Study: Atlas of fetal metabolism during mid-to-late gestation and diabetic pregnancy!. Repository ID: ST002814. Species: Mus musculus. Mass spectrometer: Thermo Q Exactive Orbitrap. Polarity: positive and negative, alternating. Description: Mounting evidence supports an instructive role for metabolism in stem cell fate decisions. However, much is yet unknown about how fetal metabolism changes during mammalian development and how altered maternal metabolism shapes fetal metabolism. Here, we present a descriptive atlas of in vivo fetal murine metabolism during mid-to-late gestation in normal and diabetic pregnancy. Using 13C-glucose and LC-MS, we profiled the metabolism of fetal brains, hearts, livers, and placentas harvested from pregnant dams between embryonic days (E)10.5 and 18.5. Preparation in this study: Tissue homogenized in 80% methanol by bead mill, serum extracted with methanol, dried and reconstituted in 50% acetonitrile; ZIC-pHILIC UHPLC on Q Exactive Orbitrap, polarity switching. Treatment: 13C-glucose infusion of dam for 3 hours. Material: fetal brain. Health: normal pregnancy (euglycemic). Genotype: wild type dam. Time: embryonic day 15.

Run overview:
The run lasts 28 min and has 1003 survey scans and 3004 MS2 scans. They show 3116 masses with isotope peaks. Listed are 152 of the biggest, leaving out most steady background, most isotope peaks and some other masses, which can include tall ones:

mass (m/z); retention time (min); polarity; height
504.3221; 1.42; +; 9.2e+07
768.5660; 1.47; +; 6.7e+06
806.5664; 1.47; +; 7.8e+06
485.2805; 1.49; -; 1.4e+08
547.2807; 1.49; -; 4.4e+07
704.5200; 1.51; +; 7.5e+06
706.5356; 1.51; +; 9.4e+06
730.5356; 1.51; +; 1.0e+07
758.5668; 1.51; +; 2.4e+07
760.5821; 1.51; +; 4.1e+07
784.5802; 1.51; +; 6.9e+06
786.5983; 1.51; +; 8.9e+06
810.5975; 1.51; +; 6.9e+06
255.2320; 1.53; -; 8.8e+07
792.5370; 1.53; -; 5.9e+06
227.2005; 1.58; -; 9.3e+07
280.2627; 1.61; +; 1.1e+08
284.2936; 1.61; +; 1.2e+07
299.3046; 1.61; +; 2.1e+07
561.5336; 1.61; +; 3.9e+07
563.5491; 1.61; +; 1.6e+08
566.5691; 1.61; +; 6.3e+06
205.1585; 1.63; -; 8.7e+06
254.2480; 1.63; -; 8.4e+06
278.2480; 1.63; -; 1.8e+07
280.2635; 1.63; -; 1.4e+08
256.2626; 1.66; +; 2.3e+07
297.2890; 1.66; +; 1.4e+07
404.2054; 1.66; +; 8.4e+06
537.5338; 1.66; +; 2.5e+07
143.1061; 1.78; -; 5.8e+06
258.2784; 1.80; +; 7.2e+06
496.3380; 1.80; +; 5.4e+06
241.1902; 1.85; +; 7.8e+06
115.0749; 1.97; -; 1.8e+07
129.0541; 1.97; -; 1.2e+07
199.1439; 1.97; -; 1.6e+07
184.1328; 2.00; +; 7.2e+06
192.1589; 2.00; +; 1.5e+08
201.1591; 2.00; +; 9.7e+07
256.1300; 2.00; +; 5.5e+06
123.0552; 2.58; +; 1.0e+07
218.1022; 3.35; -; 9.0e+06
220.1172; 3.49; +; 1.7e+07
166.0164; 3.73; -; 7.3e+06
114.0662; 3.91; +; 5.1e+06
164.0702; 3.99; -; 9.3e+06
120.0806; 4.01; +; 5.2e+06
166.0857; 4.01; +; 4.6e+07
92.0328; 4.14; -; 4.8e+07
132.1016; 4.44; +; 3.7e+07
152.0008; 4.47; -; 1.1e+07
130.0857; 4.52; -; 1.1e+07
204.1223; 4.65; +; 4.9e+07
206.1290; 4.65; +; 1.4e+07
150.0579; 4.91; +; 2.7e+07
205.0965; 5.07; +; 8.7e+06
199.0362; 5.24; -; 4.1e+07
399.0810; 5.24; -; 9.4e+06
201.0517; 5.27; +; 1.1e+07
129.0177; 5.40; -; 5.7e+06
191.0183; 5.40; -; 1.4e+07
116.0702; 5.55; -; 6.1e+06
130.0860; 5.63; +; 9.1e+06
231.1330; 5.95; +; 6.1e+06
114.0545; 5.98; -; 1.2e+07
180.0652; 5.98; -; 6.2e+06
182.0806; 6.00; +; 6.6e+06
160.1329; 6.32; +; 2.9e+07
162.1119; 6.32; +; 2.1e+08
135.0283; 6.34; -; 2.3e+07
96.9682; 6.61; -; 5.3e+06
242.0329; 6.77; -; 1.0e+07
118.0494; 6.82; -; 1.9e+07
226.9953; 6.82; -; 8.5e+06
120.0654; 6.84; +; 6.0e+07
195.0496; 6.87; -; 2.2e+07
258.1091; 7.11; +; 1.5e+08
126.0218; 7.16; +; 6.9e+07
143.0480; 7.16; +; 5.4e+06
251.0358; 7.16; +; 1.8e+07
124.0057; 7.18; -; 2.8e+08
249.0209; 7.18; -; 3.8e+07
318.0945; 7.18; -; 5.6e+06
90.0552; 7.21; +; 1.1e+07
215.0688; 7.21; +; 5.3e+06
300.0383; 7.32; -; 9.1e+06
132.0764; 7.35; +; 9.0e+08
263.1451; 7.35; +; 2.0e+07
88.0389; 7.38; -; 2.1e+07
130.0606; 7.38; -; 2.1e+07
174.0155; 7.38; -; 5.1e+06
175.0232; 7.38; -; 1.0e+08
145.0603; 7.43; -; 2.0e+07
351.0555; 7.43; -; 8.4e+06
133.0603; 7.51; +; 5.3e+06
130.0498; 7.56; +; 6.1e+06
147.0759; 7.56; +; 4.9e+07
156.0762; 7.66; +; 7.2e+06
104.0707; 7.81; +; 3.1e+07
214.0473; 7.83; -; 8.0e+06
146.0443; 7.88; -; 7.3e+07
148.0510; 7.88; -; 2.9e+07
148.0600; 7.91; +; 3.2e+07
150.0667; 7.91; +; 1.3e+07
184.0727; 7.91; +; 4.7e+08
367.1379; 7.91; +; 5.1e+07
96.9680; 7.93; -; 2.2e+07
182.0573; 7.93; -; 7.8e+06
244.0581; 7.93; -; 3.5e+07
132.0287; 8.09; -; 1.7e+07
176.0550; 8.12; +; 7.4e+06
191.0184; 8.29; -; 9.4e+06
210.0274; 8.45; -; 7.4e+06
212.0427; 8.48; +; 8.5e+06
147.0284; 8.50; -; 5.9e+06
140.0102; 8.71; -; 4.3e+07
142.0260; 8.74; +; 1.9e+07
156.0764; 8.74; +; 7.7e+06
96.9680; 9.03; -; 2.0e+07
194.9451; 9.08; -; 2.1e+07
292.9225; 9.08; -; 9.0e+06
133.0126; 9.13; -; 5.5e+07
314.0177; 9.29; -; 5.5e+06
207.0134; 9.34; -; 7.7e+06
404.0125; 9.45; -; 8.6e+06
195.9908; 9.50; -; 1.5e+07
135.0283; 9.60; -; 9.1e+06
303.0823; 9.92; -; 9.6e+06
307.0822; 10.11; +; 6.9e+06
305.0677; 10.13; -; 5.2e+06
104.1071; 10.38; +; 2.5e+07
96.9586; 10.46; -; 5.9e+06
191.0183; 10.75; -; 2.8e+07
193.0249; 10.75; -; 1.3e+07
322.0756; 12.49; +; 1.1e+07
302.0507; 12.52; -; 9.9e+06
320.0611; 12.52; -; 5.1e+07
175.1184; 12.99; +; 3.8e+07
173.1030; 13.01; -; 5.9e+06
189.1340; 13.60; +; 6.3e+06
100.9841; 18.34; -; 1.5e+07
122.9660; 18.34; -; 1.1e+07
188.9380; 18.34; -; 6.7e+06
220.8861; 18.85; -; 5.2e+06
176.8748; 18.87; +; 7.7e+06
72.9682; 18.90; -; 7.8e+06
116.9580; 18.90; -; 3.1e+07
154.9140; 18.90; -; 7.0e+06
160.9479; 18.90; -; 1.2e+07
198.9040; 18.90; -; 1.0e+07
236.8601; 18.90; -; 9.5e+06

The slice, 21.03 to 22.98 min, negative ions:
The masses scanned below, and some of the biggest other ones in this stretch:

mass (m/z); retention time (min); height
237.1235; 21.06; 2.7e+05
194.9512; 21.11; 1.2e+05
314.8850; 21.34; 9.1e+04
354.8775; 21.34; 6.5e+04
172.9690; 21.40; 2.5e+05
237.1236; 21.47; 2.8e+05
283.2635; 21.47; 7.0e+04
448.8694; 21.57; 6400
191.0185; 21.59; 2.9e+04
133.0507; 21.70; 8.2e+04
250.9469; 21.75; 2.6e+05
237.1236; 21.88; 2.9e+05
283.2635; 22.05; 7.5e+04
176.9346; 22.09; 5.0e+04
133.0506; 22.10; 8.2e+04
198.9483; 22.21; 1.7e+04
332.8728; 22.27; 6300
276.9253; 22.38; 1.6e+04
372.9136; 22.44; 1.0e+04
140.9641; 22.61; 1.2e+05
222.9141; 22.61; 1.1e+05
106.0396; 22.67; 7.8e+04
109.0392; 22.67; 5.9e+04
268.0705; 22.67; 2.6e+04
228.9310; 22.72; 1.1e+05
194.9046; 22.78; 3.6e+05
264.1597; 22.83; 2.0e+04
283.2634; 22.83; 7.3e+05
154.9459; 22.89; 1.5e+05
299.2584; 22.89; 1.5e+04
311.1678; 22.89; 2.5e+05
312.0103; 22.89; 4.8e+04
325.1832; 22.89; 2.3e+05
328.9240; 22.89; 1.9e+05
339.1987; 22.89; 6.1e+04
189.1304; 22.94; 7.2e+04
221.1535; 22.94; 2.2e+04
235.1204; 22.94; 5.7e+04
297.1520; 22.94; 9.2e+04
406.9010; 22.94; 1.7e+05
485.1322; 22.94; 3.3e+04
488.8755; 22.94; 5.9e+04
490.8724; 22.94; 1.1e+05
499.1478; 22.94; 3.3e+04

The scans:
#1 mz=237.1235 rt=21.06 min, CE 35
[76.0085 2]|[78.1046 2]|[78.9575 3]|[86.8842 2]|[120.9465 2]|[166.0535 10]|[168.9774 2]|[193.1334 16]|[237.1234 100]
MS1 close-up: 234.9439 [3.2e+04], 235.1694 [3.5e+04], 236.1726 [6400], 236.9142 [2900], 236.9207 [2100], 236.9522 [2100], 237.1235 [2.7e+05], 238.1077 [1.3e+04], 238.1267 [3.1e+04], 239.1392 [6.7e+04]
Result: Best ion formula, uncertain: C12H17N2O3-. This scan alone may not settle the call.

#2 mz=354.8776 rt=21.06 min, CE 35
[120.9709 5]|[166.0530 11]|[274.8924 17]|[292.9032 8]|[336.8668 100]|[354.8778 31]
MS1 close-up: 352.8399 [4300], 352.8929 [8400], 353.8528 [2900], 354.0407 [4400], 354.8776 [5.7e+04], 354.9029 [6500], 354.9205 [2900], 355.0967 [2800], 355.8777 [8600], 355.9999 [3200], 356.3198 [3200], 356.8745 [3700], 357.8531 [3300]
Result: Likely inorganic or metal-containing ion. Confidence 0.80.

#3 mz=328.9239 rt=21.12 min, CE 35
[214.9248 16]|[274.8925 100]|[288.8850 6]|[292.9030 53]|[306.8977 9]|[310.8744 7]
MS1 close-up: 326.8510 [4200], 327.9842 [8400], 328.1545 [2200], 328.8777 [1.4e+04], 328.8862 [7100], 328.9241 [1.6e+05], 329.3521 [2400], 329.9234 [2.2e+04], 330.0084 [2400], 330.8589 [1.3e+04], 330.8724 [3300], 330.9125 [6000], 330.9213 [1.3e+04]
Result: Likely inorganic or metal-containing ion. Confidence 0.80.

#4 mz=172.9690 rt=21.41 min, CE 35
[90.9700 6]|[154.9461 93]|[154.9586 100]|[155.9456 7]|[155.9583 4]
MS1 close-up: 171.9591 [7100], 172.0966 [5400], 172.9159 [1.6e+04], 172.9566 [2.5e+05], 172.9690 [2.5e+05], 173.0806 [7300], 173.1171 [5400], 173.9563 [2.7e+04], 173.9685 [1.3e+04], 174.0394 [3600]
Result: Likely inorganic or metal-containing ion. Confidence 0.80. The spectrum may be mixed.

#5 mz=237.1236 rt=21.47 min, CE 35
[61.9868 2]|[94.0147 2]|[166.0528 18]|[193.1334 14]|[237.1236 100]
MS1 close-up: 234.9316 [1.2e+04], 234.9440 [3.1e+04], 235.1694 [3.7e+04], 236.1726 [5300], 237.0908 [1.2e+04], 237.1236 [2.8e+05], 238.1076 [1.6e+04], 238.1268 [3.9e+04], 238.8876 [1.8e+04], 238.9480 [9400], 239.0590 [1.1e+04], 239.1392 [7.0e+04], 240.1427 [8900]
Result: Best ion formula, uncertain: C12H17N2O3-. This scan alone may not settle the call.

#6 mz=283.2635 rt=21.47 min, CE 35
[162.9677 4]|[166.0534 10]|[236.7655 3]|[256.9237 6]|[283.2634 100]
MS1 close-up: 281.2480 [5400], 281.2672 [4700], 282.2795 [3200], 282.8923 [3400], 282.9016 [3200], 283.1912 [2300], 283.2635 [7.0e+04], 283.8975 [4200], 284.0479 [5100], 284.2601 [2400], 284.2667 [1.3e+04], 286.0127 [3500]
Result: Composition C18H35O2-; not identified further.

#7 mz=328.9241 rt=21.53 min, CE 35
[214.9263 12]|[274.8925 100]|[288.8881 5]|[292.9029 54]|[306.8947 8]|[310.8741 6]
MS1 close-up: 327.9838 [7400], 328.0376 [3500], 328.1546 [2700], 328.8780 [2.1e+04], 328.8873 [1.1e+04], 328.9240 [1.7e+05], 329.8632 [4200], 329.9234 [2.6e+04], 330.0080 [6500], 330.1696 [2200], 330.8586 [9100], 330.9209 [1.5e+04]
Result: Likely inorganic or metal-containing ion. Confidence 0.80.

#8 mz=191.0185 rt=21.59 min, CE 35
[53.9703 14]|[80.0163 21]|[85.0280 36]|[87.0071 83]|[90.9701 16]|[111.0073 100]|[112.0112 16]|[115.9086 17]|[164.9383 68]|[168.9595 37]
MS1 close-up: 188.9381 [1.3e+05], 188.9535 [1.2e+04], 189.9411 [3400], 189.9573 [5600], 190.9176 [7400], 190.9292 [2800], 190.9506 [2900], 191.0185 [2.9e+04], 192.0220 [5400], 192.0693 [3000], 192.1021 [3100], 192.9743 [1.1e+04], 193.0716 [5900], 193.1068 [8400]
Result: Composition C6H7O7-; not identified further. This scan alone may not settle the call. Much of the strong signal is not assigned to this ion.

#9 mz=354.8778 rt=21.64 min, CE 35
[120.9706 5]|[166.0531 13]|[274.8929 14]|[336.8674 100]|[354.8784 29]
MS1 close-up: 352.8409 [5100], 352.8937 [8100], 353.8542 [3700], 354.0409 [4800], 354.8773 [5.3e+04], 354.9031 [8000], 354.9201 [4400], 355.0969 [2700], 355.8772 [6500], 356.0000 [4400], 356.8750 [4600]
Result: Likely inorganic or metal-containing ion. Confidence 0.80.

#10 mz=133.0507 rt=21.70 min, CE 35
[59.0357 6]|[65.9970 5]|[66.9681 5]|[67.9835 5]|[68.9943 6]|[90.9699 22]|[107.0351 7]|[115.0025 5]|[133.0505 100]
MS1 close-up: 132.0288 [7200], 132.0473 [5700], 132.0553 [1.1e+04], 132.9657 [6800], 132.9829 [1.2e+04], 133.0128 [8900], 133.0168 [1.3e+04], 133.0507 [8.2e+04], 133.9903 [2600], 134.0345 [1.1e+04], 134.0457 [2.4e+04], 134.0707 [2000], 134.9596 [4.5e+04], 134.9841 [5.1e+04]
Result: Composition C5H9O4-; not identified further. This scan alone may not settle the call.

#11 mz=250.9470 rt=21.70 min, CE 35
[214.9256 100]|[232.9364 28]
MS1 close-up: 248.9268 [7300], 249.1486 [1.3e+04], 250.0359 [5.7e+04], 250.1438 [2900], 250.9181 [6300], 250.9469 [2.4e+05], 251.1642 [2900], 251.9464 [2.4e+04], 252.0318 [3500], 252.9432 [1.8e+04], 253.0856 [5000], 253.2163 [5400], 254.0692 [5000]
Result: Likely inorganic or metal-containing ion. Confidence 0.80.

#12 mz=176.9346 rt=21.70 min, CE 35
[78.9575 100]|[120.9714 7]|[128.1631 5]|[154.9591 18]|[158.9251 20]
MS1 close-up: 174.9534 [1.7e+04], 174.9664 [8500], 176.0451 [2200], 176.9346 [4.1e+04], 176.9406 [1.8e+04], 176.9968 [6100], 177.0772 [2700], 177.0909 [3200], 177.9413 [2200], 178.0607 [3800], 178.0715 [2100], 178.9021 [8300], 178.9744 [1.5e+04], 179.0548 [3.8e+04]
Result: Likely inorganic or metal-containing ion. Confidence 0.80.

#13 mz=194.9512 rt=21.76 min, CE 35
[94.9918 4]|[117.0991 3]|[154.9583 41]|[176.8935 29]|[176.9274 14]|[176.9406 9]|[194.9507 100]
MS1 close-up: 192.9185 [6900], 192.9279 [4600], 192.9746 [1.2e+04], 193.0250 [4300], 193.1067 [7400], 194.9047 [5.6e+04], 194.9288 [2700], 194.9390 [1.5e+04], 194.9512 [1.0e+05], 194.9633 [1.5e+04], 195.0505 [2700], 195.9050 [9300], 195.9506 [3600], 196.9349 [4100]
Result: Likely inorganic or metal-containing ion. Confidence 0.80.

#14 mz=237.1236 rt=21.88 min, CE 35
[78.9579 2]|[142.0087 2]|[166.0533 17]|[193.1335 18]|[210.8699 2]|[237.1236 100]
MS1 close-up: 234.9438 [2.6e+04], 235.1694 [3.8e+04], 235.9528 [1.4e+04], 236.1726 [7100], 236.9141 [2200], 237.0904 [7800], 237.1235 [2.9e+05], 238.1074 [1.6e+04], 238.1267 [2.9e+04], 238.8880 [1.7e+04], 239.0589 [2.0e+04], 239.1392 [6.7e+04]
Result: Best ion formula, uncertain: C12H17N2O3-. This scan alone may not settle the call.

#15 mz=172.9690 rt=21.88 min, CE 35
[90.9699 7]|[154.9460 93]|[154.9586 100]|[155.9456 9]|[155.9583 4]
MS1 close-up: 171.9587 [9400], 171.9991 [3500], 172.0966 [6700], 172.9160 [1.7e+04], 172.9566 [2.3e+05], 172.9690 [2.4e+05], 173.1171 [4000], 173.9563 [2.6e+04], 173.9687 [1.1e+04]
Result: Likely inorganic or metal-containing ion. Confidence 0.80. The spectrum may be mixed.

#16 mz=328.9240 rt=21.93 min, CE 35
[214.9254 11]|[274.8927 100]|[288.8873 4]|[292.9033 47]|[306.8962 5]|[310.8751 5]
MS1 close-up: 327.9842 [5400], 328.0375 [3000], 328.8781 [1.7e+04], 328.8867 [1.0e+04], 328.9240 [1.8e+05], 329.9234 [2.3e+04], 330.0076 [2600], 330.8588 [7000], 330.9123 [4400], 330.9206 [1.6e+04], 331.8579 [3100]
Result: Likely inorganic or metal-containing ion. Confidence 0.80.

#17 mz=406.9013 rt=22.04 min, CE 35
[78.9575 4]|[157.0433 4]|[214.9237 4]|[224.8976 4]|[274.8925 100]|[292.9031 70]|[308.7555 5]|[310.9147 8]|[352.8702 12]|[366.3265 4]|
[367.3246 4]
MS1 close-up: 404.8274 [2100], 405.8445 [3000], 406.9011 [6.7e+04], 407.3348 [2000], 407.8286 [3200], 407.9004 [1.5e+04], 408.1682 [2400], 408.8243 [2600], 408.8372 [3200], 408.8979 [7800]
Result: Likely inorganic or metal-containing ion. Confidence 0.80.

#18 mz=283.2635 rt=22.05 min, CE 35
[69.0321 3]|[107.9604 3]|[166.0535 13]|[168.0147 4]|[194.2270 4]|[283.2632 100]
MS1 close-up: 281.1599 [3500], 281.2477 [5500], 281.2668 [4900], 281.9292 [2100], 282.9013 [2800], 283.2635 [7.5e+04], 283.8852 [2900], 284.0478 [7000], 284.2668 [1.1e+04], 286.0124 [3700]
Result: Best ion formula, uncertain: C18H35O2-.

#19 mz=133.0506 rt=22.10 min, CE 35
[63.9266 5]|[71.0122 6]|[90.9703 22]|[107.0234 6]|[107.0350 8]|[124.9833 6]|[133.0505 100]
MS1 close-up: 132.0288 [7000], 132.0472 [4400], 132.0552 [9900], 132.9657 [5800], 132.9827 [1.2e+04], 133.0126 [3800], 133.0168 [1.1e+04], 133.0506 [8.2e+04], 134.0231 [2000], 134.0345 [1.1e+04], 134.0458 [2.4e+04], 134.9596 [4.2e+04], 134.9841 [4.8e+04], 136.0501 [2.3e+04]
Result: Composition C5H9O4-; not identified further. This scan alone may not settle the call.

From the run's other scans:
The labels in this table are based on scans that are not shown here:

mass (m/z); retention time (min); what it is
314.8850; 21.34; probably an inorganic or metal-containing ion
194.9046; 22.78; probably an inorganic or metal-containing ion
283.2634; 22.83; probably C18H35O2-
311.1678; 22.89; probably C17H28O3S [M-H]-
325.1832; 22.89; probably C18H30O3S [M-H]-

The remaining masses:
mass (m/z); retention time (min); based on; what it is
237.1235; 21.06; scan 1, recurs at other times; tentatively C12H17N2O3- (perhaps background, or a peak's tail)
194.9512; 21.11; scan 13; probably an inorganic or metal-containing ion
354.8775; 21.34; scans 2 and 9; probably an inorganic or metal-containing ion
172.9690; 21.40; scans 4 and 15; probably an inorganic or metal-containing ion
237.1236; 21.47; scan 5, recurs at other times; tentatively C12H17N2O3- (perhaps background, or a peak's tail)
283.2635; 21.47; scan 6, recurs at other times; probably C18H35O2- (perhaps background, or a peak's tail)
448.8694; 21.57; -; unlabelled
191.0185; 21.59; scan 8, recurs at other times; probably C6H7O7- (the spectrum may be mixed) (perhaps background, or a peak's tail)
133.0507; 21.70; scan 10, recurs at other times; probably C5H9O4- (perhaps background, or a peak's tail)
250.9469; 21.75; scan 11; probably an inorganic or metal-containing ion
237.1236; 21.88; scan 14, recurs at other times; tentatively C12H17N2O3- (perhaps background, or a peak's tail)
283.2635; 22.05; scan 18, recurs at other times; tentatively C18H35O2- (perhaps background, or a peak's tail)
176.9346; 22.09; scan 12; probably an inorganic or metal-containing ion
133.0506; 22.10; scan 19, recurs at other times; probably C5H9O4- (perhaps background, or a peak's tail)
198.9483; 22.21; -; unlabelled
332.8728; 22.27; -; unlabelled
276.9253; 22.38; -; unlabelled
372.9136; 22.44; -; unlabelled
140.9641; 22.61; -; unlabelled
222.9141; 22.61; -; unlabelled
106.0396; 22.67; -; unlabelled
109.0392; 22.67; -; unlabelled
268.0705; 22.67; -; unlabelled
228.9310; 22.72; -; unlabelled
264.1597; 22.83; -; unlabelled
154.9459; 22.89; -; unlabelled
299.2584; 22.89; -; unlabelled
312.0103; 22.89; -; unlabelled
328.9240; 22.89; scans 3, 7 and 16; probably an inorganic or metal-containing ion
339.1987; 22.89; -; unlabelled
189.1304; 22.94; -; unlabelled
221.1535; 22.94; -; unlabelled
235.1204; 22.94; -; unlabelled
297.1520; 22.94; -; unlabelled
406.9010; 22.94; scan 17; probably an inorganic or metal-containing ion
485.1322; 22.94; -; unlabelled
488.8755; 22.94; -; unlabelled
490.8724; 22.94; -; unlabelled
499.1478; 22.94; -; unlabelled